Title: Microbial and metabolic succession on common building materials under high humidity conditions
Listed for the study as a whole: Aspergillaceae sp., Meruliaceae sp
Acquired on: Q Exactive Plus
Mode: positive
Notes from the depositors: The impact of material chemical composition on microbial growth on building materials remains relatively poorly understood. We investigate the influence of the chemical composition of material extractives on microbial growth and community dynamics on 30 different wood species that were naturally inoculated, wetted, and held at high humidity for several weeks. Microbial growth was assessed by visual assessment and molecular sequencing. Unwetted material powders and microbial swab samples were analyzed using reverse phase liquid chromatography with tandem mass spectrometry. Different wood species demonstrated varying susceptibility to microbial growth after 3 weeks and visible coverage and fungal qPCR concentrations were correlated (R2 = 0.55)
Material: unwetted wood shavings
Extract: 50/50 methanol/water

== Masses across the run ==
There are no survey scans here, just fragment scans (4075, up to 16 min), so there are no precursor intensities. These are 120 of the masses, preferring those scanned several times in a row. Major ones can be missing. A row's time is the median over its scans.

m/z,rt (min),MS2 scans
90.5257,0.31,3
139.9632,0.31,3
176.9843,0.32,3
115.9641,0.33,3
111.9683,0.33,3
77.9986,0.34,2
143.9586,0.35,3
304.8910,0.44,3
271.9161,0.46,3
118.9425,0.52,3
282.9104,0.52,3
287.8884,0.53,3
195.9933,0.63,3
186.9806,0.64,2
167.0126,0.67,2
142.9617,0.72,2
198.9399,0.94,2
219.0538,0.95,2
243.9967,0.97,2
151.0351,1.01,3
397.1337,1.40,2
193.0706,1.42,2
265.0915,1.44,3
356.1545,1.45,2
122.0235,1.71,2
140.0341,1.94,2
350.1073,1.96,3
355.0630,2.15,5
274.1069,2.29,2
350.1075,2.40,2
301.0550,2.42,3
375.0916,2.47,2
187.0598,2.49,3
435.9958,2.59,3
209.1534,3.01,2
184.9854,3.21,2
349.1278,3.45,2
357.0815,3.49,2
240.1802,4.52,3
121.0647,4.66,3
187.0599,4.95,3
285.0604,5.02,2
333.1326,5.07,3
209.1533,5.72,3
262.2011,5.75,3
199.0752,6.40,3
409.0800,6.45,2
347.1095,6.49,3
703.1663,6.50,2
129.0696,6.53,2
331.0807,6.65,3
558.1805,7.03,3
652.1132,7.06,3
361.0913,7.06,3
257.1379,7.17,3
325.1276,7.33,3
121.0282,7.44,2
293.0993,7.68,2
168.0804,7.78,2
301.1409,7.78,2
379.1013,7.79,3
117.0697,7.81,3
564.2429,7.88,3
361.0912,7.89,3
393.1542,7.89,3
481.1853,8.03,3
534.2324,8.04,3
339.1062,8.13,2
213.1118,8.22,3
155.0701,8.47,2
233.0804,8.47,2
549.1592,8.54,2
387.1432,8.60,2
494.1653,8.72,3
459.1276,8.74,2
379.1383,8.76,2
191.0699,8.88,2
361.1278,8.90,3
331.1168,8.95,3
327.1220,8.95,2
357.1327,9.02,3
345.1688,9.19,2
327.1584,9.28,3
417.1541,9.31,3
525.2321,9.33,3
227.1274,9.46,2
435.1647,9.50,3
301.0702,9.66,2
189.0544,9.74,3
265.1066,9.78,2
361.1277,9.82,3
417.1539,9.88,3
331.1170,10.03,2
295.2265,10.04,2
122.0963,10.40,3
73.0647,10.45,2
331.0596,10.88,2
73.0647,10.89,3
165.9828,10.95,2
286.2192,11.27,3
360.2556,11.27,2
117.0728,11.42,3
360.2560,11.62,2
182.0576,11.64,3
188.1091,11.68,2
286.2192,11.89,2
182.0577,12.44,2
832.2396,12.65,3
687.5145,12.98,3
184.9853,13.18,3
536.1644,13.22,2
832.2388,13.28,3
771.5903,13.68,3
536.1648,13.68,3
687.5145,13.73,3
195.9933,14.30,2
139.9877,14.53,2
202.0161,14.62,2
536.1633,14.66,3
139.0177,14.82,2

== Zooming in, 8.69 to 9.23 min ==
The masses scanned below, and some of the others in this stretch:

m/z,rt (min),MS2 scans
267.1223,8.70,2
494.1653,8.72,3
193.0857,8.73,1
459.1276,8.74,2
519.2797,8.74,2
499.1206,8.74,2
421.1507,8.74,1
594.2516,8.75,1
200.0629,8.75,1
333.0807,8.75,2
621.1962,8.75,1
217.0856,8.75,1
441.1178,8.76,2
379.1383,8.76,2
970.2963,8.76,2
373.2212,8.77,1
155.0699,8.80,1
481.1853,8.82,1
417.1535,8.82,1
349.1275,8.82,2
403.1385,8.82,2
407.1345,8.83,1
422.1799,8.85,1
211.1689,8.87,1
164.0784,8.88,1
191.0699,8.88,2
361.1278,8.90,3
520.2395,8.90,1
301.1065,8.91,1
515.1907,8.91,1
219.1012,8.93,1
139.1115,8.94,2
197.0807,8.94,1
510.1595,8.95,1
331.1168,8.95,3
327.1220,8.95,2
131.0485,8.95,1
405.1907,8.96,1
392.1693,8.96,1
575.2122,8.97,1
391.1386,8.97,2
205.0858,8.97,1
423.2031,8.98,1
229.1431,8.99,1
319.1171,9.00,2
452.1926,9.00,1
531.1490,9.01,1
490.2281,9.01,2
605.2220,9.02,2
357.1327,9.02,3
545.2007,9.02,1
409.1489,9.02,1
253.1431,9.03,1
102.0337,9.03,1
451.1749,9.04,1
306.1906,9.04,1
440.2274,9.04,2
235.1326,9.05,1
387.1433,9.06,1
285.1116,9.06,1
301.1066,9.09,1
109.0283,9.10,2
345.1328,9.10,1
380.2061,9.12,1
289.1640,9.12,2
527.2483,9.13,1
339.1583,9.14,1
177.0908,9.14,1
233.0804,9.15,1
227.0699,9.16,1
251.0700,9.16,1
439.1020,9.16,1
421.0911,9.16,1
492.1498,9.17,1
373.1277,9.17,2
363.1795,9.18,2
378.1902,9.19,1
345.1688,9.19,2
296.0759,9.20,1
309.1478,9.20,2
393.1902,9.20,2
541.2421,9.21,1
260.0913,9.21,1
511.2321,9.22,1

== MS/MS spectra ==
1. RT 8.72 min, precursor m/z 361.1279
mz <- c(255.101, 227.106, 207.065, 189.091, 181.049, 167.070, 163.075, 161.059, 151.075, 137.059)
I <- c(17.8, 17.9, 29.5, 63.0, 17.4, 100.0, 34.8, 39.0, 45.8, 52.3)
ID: The ion is C19H21O7+.
Peak assignments: m/z 255.101 C16H15O3+; m/z 227.106 C15H15O2+; m/z 207.065 C11H11O4+; m/z 189.091 C12H13O2+; m/z 181.049 C9H9O4+; m/z 167.070 C9H11O3+; m/z 163.075 C10H11O2+; m/z 161.059 C10H9O2+; m/z 151.075 C9H11O2+; m/z 137.059 C8H9O2+

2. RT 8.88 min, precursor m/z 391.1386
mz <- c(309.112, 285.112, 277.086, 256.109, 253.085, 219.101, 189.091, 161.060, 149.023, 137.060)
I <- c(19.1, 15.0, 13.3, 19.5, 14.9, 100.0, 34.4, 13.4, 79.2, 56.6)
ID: C20H23O8+; most likely C20H22O8 as [M+H]+. No structure assigned.
Peak assignments: m/z 309.112 C19H17O4+; m/z 285.112 C17H17O4+; m/z 277.086 C18H13O3+; m/z 256.109 C16H16O3+•; m/z 253.085 C16H13O3+; m/z 219.101 C13H15O3+; m/z 189.091 C12H13O2+; m/z 161.060 C10H9O2+; m/z 149.023 C8H5O3+; m/z 137.060 C8H9O2+

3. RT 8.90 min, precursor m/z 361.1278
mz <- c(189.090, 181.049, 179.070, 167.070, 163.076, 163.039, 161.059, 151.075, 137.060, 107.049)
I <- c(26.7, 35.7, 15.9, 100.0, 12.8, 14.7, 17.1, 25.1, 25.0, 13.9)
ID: The ion is C19H21O7+.
Peak assignments: m/z 189.090 C12H13O2+; m/z 181.049 C9H9O4+; m/z 179.070 C10H11O3+; m/z 167.070 C9H11O3+; m/z 163.076 C10H11O2+; m/z 163.039 C9H7O3+; m/z 161.059 C10H9O2+; m/z 151.075 C9H11O2+; m/z 137.060 C8H9O2+; m/z 107.049 C7H7O+

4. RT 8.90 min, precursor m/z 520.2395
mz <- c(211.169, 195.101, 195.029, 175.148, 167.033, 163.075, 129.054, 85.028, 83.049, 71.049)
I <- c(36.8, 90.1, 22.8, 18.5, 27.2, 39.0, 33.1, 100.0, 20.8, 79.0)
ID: [M+NH4]+ of C23H34O12; a weak lead is C=CCc1cc(OC)c(OC2OC(COC3OC(C)C(O)C(O)C3O)C(O)C(O)C2O)c(OC)c1 or something close to it.
Peak assignments: m/z 211.169 C13H23O2+; m/z 195.101 C11H15O3+; m/z 195.029 C9H7O5+; m/z 175.148 C13H19+; m/z 167.033 C8H7O4+; m/z 163.075 C10H11O2+; m/z 129.054 C6H9O3+; m/z 85.028 C4H5O2+; m/z 83.049 C5H7O+; m/z 71.049 C4H7O+
Structure candidates for C23H34O12 [M+NH4]+, most likely first: C=CCc1cc(OC)c(OC2OC(COC3OC(C)C(O)C(O)C3O)C(O)C(O)C2O)c(OC)c1 (38%); something else (62%)

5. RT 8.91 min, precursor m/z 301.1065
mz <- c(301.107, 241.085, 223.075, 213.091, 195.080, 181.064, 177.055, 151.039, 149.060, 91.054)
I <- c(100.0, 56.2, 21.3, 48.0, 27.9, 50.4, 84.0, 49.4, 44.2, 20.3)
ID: The ion is C17H17O5+.
Peak assignments: m/z 301.107 precursor; m/z 241.085 C15H13O3+ (loss of C2H4O2); m/z 223.075 C15H11O2+ (loss of C2H6O3); m/z 213.091 C14H13O2+ (loss of C3H4O3); m/z 195.080 C14H11O+; m/z 181.064 C13H9O+; m/z 177.055 C10H9O3+; m/z 151.039 C8H7O3+; m/z 149.060 C9H9O2+; m/z 91.054 C7H7+

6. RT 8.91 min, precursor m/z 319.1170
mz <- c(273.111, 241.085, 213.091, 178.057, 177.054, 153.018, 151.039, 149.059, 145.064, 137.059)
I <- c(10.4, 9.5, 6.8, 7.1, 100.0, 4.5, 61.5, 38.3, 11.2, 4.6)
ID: C17H19O6+; most likely C17H18O6 as [M+H]+. No structure assigned.
Peak assignments: m/z 273.111 C16H17O4+ (loss of CH2O2); m/z 241.085 C15H13O3+ (loss of C2H6O3); m/z 213.091 C14H13O2+; m/z 177.054 C10H9O3+; m/z 153.018 C7H5O4+; m/z 151.039 C8H7O3+; m/z 149.059 C9H9O2+; m/z 145.064 C10H9O+; m/z 137.059 C8H9O2+
Structure candidates for C17H18O6 [M+H]+, most likely first: COc1cc(C(=O)C(CO)c2ccc(O)c(OC)c2)ccc1O (41%); Erone, COc1cc(C(=O)C(CO)Oc2ccccc2OC)ccc1O (18%); COc1ccc(C(=O)C(O)Cc2ccc(O)c(OC)c2)c(O)c1 (7%); COc1ccc(O)c(C(=O)C(CO)c2ccc(OC)c(O)c2)c1 (4%); something else (30%)

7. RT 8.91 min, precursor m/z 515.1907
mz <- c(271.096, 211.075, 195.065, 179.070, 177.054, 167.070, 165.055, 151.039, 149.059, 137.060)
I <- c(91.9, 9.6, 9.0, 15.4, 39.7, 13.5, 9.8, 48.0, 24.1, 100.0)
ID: C27H31O10+; most likely C27H30O10 as [M+H]+. No structure assigned.
Peak assignments: m/z 271.096 C16H15O4+; m/z 211.075 C14H11O2+; m/z 195.065 C10H11O4+; m/z 179.070 C10H11O3+; m/z 177.054 C10H9O3+; m/z 167.070 C9H11O3+; m/z 165.055 C9H9O3+; m/z 151.039 C8H7O3+; m/z 149.059 C9H9O2+; m/z 137.060 C8H9O2+
Structure candidates for C27H30O10 [M+H]+, most likely first: COc1cc(C(CO)C(=O)c2ccc(OC(CO)C(O)c3ccc(O)c(OC)c3)c(OC)c2)ccc1O (39%); something else (61%)

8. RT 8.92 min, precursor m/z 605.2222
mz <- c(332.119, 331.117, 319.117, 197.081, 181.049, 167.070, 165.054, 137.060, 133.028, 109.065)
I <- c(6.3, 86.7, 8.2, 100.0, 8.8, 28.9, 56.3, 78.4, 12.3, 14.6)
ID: C30H37O13+; most likely C30H36O13 as [M+H]+. No structure assigned.
Peak assignments: m/z 331.117 C18H19O6+; m/z 319.117 C17H19O6+; m/z 197.081 C10H13O4+; m/z 181.049 C9H9O4+; m/z 167.070 C9H11O3+; m/z 165.054 C9H9O3+; m/z 137.060 C8H9O2+; m/z 133.028 C8H5O2+; m/z 109.065 C7H9O+

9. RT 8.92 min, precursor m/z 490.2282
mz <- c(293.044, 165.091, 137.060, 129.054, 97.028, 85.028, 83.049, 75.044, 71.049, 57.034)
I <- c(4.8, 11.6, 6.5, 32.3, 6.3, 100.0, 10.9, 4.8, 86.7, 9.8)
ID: [M+NH4]+ of C22H32O11; a weak lead is Eugenol rutinoside, C=CCc1ccc(OC2OC(COC3OC(C)C(O)C(O)C3O)C(O)C(O)C2O)c(OC)c1 or something close to it.
Peak assignments: m/z 165.091 C10H13O2+; m/z 137.060 C8H9O2+; m/z 129.054 C6H9O3+; m/z 97.028 C5H5O2+; m/z 85.028 C4H5O2+; m/z 83.049 C5H7O+; m/z 75.044 C3H7O2+; m/z 71.049 C4H7O+; m/z 57.034 C3H5O+
Structure candidates for C22H32O11 [M+NH4]+, most likely first: Eugenol rutinoside, C=CCc1ccc(OC2OC(COC3OC(C)C(O)C(O)C3O)C(O)C(O)C2O)c(OC)c1 (35%); something else (65%)

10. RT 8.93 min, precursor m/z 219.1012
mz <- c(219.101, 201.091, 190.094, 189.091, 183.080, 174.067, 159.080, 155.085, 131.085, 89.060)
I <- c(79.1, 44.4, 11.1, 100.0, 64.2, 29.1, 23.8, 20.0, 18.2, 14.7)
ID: The ion is C13H15O3+.
Peak assignments: m/z 219.101 precursor; m/z 201.091 C13H13O2+ (loss of H2O); m/z 189.091 C12H13O2+ (loss of CH2O); m/z 183.080 C13H11O+ (loss of 2 H2O); m/z 174.067 C11H10O2+•; m/z 159.080 C11H11O+ (loss of C2H4O2); m/z 155.085 C12H11+ (loss of CH2O2 + H2O); m/z 131.085 C10H11+ (loss of C3H4O3)

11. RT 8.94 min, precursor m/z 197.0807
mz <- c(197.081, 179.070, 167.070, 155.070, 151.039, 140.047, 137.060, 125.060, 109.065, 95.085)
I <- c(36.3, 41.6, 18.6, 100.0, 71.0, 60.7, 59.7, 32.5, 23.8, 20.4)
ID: The ion is C10H13O4+.
Peak assignments: m/z 197.081 precursor; m/z 179.070 C10H11O3+ (loss of H2O); m/z 167.070 C9H11O3+ (loss of CH2O); m/z 155.070 C8H11O3+ (loss of C2H2O); m/z 151.039 C8H7O3+ (loss of C2H6O); m/z 140.047 C7H8O3+•; m/z 137.060 C8H9O2+ (loss of C2H4O2); m/z 125.060 C7H9O2+ (loss of C3H4O2); m/z 109.065 C7H9O+ (loss of C3H4O3); m/z 95.085 C7H11+

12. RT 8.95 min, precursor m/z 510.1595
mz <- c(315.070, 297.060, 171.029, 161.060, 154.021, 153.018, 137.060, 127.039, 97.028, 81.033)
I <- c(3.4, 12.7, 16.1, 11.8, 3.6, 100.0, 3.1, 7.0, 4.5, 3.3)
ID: Level 3: related to the [M+NH4]+ ion of 5,8-dihydroxy-4-oxo-1,2,3,4-tetrahydro-1-naphthalenyl 6-o-(3,4,5-trihydroxybenzoyl)-beta-d-glucopyranoside, O=C(OCC1OC(OC2CCC(=O)c3c(O)ccc(O)c32)C(O)C(O)C1O)c1cc(O)c(O)c(O)c1, with -O (-15.9949 Da). That gives C23H24O12 ([M+NH4]+). Reads as one oxygen fewer (a deoxy form).
Peak assignments: m/z 315.070 C13H15O9+; m/z 297.060 C13H13O8+; m/z 171.029 C7H7O5+; m/z 161.060 C10H9O2+; m/z 153.018 C7H5O4+; m/z 137.060 C8H9O2+; m/z 127.039 C6H7O3+; m/z 97.028 C5H5O2+; m/z 81.033 C5H5O+

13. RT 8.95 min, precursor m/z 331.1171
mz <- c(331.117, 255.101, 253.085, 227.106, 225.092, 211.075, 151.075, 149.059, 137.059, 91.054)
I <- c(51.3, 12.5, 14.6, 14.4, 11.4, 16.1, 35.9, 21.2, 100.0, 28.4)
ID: Ion formula probably C18H19O6+.
Peak assignments: m/z 331.117 precursor; m/z 255.101 C16H15O3+ (loss of C2H4O3); m/z 253.085 C16H13O3+ (loss of C2H6O3); m/z 227.106 C15H15O2+; m/z 225.092 C15H13O2+; m/z 211.075 C14H11O2+; m/z 151.075 C9H11O2+; m/z 149.059 C9H9O2+; m/z 137.059 C8H9O2+; m/z 91.054 C7H7+

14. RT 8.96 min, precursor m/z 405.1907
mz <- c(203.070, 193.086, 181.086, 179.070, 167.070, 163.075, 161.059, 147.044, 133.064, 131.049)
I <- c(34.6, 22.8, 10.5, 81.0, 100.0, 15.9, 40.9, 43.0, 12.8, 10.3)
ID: The ion is C22H29O7+.
Peak assignments: m/z 203.070 C12H11O3+; m/z 193.086 C11H13O3+; m/z 181.086 C10H13O3+; m/z 179.070 C10H11O3+; m/z 167.070 C9H11O3+; m/z 163.075 C10H11O2+; m/z 161.059 C10H9O2+; m/z 147.044 C9H7O2+; m/z 133.064 C9H9O+; m/z 131.049 C9H7O+
Structure candidates for C22H28O7 [M+H]+, most likely first: COCC=Cc1ccc(OC(CO)C(OC)c2ccc(O)c(OC)c2)c(OC)c1 (5%); C=CCc1cc(OC)c(OC(C)C(O)c2cc(OC)c(O)c(OC)c2)c(OC)c1 (5%); COCC=Cc1ccc(OC(COC)C(O)c2ccc(O)c(OC)c2)c(OC)c1 (4%); something else (86%)

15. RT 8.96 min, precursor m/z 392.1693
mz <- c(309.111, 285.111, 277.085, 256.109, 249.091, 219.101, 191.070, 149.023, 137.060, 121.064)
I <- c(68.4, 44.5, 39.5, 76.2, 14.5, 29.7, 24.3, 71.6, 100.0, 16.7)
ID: C20H26NO7+; most likely C20H22O7 as [M+NH4]+. No structure assigned.
Peak assignments: m/z 309.111 C19H17O4+; m/z 285.111 C17H17O4+; m/z 277.085 C18H13O3+; m/z 256.109 C16H16O3+•; m/z 249.091 C17H13O2+; m/z 219.101 C13H15O3+; m/z 191.070 C11H11O3+; m/z 149.023 C8H5O3+; m/z 137.060 C8H9O2+; m/z 121.064 C8H9O+

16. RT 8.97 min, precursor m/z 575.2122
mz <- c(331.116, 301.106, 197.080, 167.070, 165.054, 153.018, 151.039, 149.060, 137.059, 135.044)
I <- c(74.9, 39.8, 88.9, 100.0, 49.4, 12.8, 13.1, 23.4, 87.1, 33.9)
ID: C29H35O12+; most likely C29H34O12 as [M+H]+. No structure assigned.
Peak assignments: m/z 331.116 C18H19O6+; m/z 301.106 C17H17O5+; m/z 197.080 C10H13O4+; m/z 167.070 C9H11O3+; m/z 165.054 C9H9O3+; m/z 153.018 C7H5O4+; m/z 151.039 C8H7O3+; m/z 149.060 C9H9O2+; m/z 137.059 C8H9O2+; m/z 135.044 C8H7O2+

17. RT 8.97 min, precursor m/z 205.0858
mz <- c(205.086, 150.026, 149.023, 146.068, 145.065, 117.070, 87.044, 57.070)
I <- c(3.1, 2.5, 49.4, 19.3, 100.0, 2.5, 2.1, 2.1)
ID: The ion is C12H13O3+.
Peak assignments: m/z 205.086 precursor; m/z 149.023 C8H5O3+ (loss of C4H8); m/z 145.065 C10H9O+ (loss of C2H4O2)

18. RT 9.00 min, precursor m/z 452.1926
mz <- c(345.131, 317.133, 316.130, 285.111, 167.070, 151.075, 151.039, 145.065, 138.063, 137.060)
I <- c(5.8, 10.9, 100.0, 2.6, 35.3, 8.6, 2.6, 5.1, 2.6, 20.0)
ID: Small ions: 151.075 C9H11O2+, 137.060 C8H9O2+.

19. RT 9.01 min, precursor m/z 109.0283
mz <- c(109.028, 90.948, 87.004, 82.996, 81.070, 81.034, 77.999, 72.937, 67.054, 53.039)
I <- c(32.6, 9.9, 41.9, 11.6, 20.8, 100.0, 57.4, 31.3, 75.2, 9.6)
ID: The ion is C6H5O2+. Possibly formed in the source.

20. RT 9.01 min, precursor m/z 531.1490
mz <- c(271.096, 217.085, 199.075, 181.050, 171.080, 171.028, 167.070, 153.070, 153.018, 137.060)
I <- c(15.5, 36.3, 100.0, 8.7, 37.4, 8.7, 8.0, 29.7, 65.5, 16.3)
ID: C26H27O12+; most likely C26H26O12 as [M+H]+. No structure assigned.
Peak assignments: m/z 271.096 C16H15O4+; m/z 217.085 C13H13O3+; m/z 199.075 C13H11O2+; m/z 181.050 C9H9O4+; m/z 171.080 C12H11O+; m/z 171.028 C7H7O5+; m/z 167.070 C9H11O3+; m/z 153.070 C12H9+; m/z 153.018 C7H5O4+; m/z 137.060 C8H9O2+

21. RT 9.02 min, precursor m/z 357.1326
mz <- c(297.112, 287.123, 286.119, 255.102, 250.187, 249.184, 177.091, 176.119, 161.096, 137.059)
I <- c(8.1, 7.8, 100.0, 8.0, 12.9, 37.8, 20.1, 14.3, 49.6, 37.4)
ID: C20H21O6+; most likely C20H20O6 as [M+H]+. No structure assigned.
Peak assignments: m/z 297.112 C18H17O4+ (loss of C2H4O2); m/z 286.119 C17H18O4+•; m/z 255.102 C16H15O3+; m/z 177.091 C11H13O2+; m/z 176.119 C12H16O+•; m/z 161.096 C11H13O+; m/z 137.059 C8H9O2+
Structure candidates, most likely first: Conidendrin, COc1cc(C2c3cc(O)c(OC)cc3CC3C(=O)OCC32)ccc1O as [M+H]+ (40%); Acutissimalignan b, COc1cc(C=C2C(=O)OCC2Cc2ccc(O)c(OC)c2)ccc1O as [M+H]+ (6%); Hydroxymatairesinol, COc1cc(CC2C(=O)OCC2C(O)c2ccc(O)c(OC)c2)ccc1O as [M+H-H2O]+ (5%); Pluviatolide, COc1cc(CC2C(=O)OCC2Cc2ccc3c(c2)OCO3)ccc1O as [M+H]+ (4%); Balanophonin, COc1cc(C2Oc3c(OC)cc(C=CC=O)cc3C2CO)ccc1O as [M+H]+ (3%); something else (42%)

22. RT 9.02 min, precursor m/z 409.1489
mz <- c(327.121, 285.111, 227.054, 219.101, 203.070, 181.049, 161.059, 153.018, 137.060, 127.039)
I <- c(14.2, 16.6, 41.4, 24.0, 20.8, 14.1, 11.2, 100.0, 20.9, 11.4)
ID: C20H25O9+; most likely C20H24O9 as [M+H]+. No structure assigned.
Peak assignments: m/z 327.121 C19H19O5+; m/z 285.111 C17H17O4+; m/z 227.054 C10H11O6+; m/z 219.101 C13H15O3+; m/z 203.070 C12H11O3+; m/z 181.049 C9H9O4+; m/z 161.059 C10H9O2+; m/z 153.018 C7H5O4+; m/z 137.060 C8H9O2+; m/z 127.039 C6H7O3+

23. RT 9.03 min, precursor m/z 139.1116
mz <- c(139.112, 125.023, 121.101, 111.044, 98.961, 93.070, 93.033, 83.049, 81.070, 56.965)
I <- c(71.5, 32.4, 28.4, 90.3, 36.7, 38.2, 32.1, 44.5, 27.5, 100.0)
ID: The ion is C9H15O+.

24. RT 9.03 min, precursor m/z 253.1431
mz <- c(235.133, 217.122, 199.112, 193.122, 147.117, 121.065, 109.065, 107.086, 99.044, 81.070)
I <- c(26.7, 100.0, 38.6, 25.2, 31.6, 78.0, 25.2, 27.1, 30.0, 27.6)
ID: The ion is C14H21O4+.
Peak assignments: m/z 235.133 C14H19O3+ (loss of H2O); m/z 217.122 C14H17O2+ (loss of 2 H2O); m/z 199.112 C14H15O+ (loss of 3 H2O); m/z 193.122 C12H17O2+ (loss of C2H4O2); m/z 147.117 C11H15+; m/z 121.065 C8H9O+; m/z 109.065 C7H9O+; m/z 107.086 C8H11+; m/z 99.044 C5H7O2+; m/z 81.070 C6H9+

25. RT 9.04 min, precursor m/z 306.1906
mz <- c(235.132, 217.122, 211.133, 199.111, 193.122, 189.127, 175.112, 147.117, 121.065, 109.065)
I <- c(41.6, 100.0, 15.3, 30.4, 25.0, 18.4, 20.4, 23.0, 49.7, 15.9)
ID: C14H28NO6+; most likely C14H24O6 as [M+NH4]+. No structure assigned.
Peak assignments: m/z 235.132 C14H19O3+; m/z 217.122 C14H17O2+; m/z 211.133 C12H19O3+; m/z 193.122 C12H17O2+; m/z 189.127 C13H17O+; m/z 175.112 C12H15O+; m/z 147.117 C11H15+; m/z 121.065 C8H9O+; m/z 109.065 C7H9O+
Structure candidates for C14H24O6 [M+NH4]+, most likely first: 3,10-dihydroxy-4,9-dimethyldodec-6-enedioic acid, CC(CC=CCC(C)C(O)CC(=O)O)C(O)CC(=O)O (29%); something else (71%)

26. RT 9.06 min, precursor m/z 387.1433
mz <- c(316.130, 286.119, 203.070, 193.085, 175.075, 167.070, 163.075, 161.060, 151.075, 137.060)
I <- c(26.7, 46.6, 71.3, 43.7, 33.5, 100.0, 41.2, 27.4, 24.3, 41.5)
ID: Ion formula probably C21H23O7+.
Peak assignments: m/z 316.130 C18H20O5+•; m/z 286.119 C17H18O4+•; m/z 203.070 C12H11O3+; m/z 193.085 C11H13O3+; m/z 175.075 C11H11O2+; m/z 167.070 C9H11O3+; m/z 163.075 C10H11O2+; m/z 161.060 C10H9O2+; m/z 151.075 C9H11O2+; m/z 137.060 C8H9O2+

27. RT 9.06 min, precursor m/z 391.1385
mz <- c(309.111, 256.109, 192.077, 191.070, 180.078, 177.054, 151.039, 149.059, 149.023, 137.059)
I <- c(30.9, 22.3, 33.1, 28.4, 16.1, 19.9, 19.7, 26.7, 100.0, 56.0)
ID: C20H23O8+; most likely C20H22O8 as [M+H]+. No structure assigned.
Peak assignments: m/z 309.111 C19H17O4+; m/z 256.109 C16H16O3+•; m/z 192.077 C11H12O3+•; m/z 191.070 C11H11O3+; m/z 180.078 C10H12O3+•; m/z 177.054 C10H9O3+; m/z 151.039 C8H7O3+; m/z 149.059 C9H9O2+; m/z 149.023 C8H5O3+; m/z 137.059 C8H9O2+

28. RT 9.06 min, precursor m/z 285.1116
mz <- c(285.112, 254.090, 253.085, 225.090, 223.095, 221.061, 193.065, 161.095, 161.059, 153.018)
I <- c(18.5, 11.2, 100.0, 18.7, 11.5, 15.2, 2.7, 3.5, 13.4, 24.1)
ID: The ion is C17H17O4+.
Peak assignments: m/z 285.112 precursor; m/z 253.085 C16H13O3+ (loss of CH4O); m/z 225.090 C15H13O2+ (loss of C2H4O2); m/z 161.059 C10H9O2+; m/z 153.018 C7H5O4+
Structure candidates, most likely first: guaiacyl chalcone, COc1cc(C=CC(O)c2ccc(O)c(OC)c2)ccc1O as [M+H-H2O]+ (7%); COC(=O)C(=Cc1ccc(O)c(OC)c1)c1ccccc1 as [M+H]+ (in silico) (4%); something else (89%)

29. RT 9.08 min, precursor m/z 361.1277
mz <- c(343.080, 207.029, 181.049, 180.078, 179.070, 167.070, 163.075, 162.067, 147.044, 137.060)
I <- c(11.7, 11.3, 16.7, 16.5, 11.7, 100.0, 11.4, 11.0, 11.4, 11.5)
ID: The ion is C19H21O7+.
Peak assignments: m/z 207.029 C10H7O5+; m/z 181.049 C9H9O4+; m/z 180.078 C10H12O3+•; m/z 179.070 C10H11O3+; m/z 167.070 C9H11O3+; m/z 163.075 C10H11O2+; m/z 162.067 C10H10O2+•; m/z 147.044 C9H7O2+; m/z 137.060 C8H9O2+

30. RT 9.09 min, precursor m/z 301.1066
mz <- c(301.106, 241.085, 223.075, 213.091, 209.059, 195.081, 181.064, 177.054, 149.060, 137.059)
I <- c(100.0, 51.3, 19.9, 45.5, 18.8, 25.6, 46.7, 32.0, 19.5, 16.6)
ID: C17H17O5+; most likely C17H16O5 as [M+H]+. No structure assigned.
Peak assignments: m/z 301.106 precursor; m/z 241.085 C15H13O3+ (loss of C2H4O2); m/z 223.075 C15H11O2+ (loss of C2H6O3); m/z 213.091 C14H13O2+ (loss of C3H4O3); m/z 209.059 C14H9O2+ (loss of C3H8O3); m/z 195.081 C14H11O+; m/z 181.064 C13H9O+; m/z 177.054 C10H9O3+; m/z 149.060 C9H9O2+; m/z 137.059 C8H9O2+
Structure candidates for C17H16O5 [M+H]+, most likely first: 2,3-bis(4-hydroxy-3-methoxyphenyl)prop-2-enal, COc1cc(C=C(C=O)c2ccc(O)c(OC)c2)ccc1O (10%); something else (90%)

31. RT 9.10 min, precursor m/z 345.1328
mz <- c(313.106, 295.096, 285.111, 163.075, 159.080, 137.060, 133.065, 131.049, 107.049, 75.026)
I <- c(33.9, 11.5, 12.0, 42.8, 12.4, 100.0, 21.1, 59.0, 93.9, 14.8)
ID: C19H21O6+; most likely C19H20O6 as [M+H]+. No structure assigned.
Peak assignments: m/z 313.106 C18H17O5+ (loss of CH4O); m/z 295.096 C18H15O4+; m/z 285.111 C17H17O4+ (loss of C2H4O2); m/z 163.075 C10H11O2+; m/z 159.080 C11H11O+; m/z 137.060 C8H9O2+; m/z 133.065 C9H9O+; m/z 131.049 C9H7O+; m/z 107.049 C7H7O+

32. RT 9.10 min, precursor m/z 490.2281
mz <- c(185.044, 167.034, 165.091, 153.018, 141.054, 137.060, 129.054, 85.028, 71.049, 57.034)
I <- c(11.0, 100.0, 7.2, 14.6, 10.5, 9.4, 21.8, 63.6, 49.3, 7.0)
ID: [M+NH4]+ of C22H32O11; a weak lead is Eugenol rutinoside, C=CCc1ccc(OC2OC(COC3OC(C)C(O)C(O)C3O)C(O)C(O)C2O)c(OC)c1 or something close to it.
Peak assignments: m/z 185.044 C8H9O5+; m/z 167.034 C8H7O4+; m/z 165.091 C10H13O2+; m/z 153.018 C7H5O4+; m/z 141.054 C7H9O3+; m/z 137.060 C8H9O2+; m/z 129.054 C6H9O3+; m/z 85.028 C4H5O2+; m/z 71.049 C4H7O+; m/z 57.034 C3H5O+
Structure candidates for C22H32O11 [M+NH4]+, most likely first: Eugenol rutinoside, C=CCc1ccc(OC2OC(COC3OC(C)C(O)C(O)C3O)C(O)C(O)C2O)c(OC)c1 (40%); something else (60%)

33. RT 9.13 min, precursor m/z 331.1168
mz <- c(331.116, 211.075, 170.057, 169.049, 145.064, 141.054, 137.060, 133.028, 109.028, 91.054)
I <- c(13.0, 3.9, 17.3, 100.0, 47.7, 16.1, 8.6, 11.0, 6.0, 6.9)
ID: Ion formula probably C18H19O6+.
Peak assignments: m/z 331.116 precursor; m/z 170.057 C8H10O4+•; m/z 169.049 C8H9O4+; m/z 145.064 C10H9O+; m/z 141.054 C7H9O3+; m/z 137.060 C8H9O2+; m/z 133.028 C8H5O2+; m/z 109.028 C6H5O2+; m/z 91.054 C7H7+

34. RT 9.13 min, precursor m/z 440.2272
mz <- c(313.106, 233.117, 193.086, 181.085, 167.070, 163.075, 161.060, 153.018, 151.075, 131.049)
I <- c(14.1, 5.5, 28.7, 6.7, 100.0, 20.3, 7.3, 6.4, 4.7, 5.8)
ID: [M+NH4]+ of C22H30O8; best candidate, uncertain: 5,5'-Dimethoxysecoisolariciresinol, COc1cc(CC(CO)C(CO)Cc2cc(OC)c(O)c(OC)c2)cc(OC)c1O.
Peak assignments: m/z 233.117 C14H17O3+; m/z 193.086 C11H13O3+; m/z 181.085 C10H13O3+; m/z 167.070 C9H11O3+; m/z 163.075 C10H11O2+; m/z 161.060 C10H9O2+; m/z 153.018 C7H5O4+; m/z 151.075 C9H11O2+; m/z 131.049 C9H7O+
Structure candidates for C22H30O8 [M+NH4]+, most likely first: 5,5'-Dimethoxysecoisolariciresinol, COc1cc(CC(CO)C(CO)Cc2cc(OC)c(O)c(OC)c2)cc(OC)c1O (52%); something else (48%)

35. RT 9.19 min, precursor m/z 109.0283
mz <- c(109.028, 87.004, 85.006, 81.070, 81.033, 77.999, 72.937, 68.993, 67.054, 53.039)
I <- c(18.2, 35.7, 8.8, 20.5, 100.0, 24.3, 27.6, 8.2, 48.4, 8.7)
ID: The ion is C6H5O2+. Possibly formed in the source.

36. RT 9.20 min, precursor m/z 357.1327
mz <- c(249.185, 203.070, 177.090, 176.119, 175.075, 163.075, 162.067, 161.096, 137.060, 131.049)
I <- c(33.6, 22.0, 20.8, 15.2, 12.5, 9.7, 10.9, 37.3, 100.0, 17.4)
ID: The ion is C20H21O6+.
Peak assignments: m/z 203.070 C12H11O3+; m/z 177.090 C11H13O2+; m/z 176.119 C12H16O+•; m/z 175.075 C11H11O2+; m/z 163.075 C10H11O2+; m/z 162.067 C10H10O2+•; m/z 161.096 C11H13O+; m/z 137.060 C8H9O2+; m/z 131.049 C9H7O+
Structure candidates, most likely first: Pluviatilol, COc1cc(C2OCC3C(c4ccc5c(c4)OCO5)OCC23)ccc1O as [M+H]+ (8%); 6-hydroxypinoresinol, COc1cc(C2OCC3C2COC3(O)c2ccc(O)c(OC)c2)ccc1O as [M+H-H2O]+ (4%); Balanophonin, COc1cc(C2Oc3c(OC)cc(C=CC=O)cc3C2CO)ccc1O as [M+H]+ (4%); something else (84%)

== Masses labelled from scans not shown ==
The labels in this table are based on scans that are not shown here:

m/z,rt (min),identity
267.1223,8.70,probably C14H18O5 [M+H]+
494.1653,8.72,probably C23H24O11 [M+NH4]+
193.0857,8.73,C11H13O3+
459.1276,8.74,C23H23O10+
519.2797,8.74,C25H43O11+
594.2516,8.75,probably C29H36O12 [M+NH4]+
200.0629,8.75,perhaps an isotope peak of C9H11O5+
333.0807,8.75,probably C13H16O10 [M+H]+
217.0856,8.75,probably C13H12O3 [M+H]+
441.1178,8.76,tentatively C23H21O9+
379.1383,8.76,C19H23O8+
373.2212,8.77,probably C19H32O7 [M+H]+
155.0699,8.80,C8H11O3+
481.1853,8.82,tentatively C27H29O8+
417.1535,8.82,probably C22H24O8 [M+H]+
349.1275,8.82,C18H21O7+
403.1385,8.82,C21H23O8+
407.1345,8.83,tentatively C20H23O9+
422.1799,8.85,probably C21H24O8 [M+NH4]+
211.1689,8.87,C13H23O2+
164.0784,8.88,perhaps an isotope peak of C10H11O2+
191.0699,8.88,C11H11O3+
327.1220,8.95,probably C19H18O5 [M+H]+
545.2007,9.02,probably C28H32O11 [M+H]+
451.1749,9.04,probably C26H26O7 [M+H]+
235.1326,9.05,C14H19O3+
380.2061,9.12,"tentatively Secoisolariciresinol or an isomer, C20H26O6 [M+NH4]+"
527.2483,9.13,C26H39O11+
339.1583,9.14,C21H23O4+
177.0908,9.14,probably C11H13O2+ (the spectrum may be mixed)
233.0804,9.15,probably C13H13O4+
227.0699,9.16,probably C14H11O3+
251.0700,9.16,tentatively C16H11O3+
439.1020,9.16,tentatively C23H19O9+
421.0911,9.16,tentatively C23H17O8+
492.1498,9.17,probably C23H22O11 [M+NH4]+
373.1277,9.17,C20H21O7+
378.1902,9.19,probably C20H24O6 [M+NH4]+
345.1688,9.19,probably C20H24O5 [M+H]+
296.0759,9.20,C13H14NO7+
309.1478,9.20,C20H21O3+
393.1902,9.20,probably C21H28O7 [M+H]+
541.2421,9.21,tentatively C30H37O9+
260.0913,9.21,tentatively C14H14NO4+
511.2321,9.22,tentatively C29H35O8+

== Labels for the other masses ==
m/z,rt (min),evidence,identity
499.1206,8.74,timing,probably [M+Na]+ of the molecule that gives 494.1653 (C23H24O11)
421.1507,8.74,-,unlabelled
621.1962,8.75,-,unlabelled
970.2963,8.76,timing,probably [2M+NH4]+ of the molecule that gives 494.1653 (C23H24O11)
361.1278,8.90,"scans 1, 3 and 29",C19H21O7+
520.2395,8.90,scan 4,"tentatively C=CCc1cc(OC)c(OC2OC(COC3OC(C)C(O)C(O)C3O)C(O)C(O)C2O)c(OC)c1 or an isomer, C23H34O12 [M+NH4]+"
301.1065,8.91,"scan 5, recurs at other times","C17H17O5+ (perhaps background, or a peak's tail)"
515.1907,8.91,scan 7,probably C27H30O10 [M+H]+
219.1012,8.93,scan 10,C13H15O3+
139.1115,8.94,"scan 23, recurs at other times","probably C9H15O+ (perhaps background, or a peak's tail)"
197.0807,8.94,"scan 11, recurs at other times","C10H13O4+ (perhaps background, or a peak's tail)"
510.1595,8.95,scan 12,probably C23H24O12 [M+NH4]+
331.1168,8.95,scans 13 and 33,tentatively C18H19O6+
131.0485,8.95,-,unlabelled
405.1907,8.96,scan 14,C22H29O7+
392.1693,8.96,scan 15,probably C20H22O7 [M+NH4]+
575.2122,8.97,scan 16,probably C29H34O12 [M+H]+
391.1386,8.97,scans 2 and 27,probably C20H22O8 [M+H]+
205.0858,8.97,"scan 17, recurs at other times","C12H13O3+ (perhaps background, or a peak's tail)"
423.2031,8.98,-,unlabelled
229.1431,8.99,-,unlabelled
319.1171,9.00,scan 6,probably C17H18O6 [M+H]+
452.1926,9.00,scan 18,unlabelled
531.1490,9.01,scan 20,probably C26H26O12 [M+H]+
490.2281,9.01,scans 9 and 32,"tentatively Eugenol rutinoside or an isomer, C22H32O11 [M+NH4]+"
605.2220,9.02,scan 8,probably C30H36O13 [M+H]+
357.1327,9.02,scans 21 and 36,probably C20H20O6 [M+H]+
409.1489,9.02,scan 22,probably C20H24O9 [M+H]+
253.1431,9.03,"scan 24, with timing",probably [M+H-2H2O]+ of the molecule that gives 306.1906 (C14H24O6)
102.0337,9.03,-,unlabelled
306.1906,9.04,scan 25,probably C14H24O6 [M+NH4]+
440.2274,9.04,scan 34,"tentatively 5,5'-Dimethoxysecoisolariciresinol, C22H30O8 [M+NH4]+"
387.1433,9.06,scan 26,tentatively C21H23O7+
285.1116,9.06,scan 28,C17H17O4+
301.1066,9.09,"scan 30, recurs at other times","probably C17H16O5 [M+H]+ (perhaps background, or a peak's tail)"
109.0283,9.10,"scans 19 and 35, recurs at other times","probably C6H5O2+ (perhaps background, or a peak's tail)"
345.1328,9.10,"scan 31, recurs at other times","probably C19H20O6 [M+H]+ (perhaps background, or a peak's tail)"
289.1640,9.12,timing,probably [M+H]+ of the molecule that gives 306.1906 (C14H24O6)
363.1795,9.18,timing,probably [M+H]+ of the molecule that gives 380.2061 (tentatively Secoisolariciresinol or an isomer)

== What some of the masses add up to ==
- At 8.72 min, 3 masses probably come from one molecule, C23H24O11: 494.1653 [M+NH4]+, 499.1206 [M+Na]+ and 970.2963 [2M+NH4]+.
- At 9.04 min, 3 masses probably come from one molecule, C14H24O6: 306.1906 [M+NH4]+, 289.1640 [M+H]+ and 253.1431 [M+H-2H2O]+.
- At 9.12 min, 2 masses probably come from one molecule, tentatively Secoisolariciresinol or an isomer (C20H26O6): 380.2061 [M+NH4]+ and 363.1795 [M+H]+.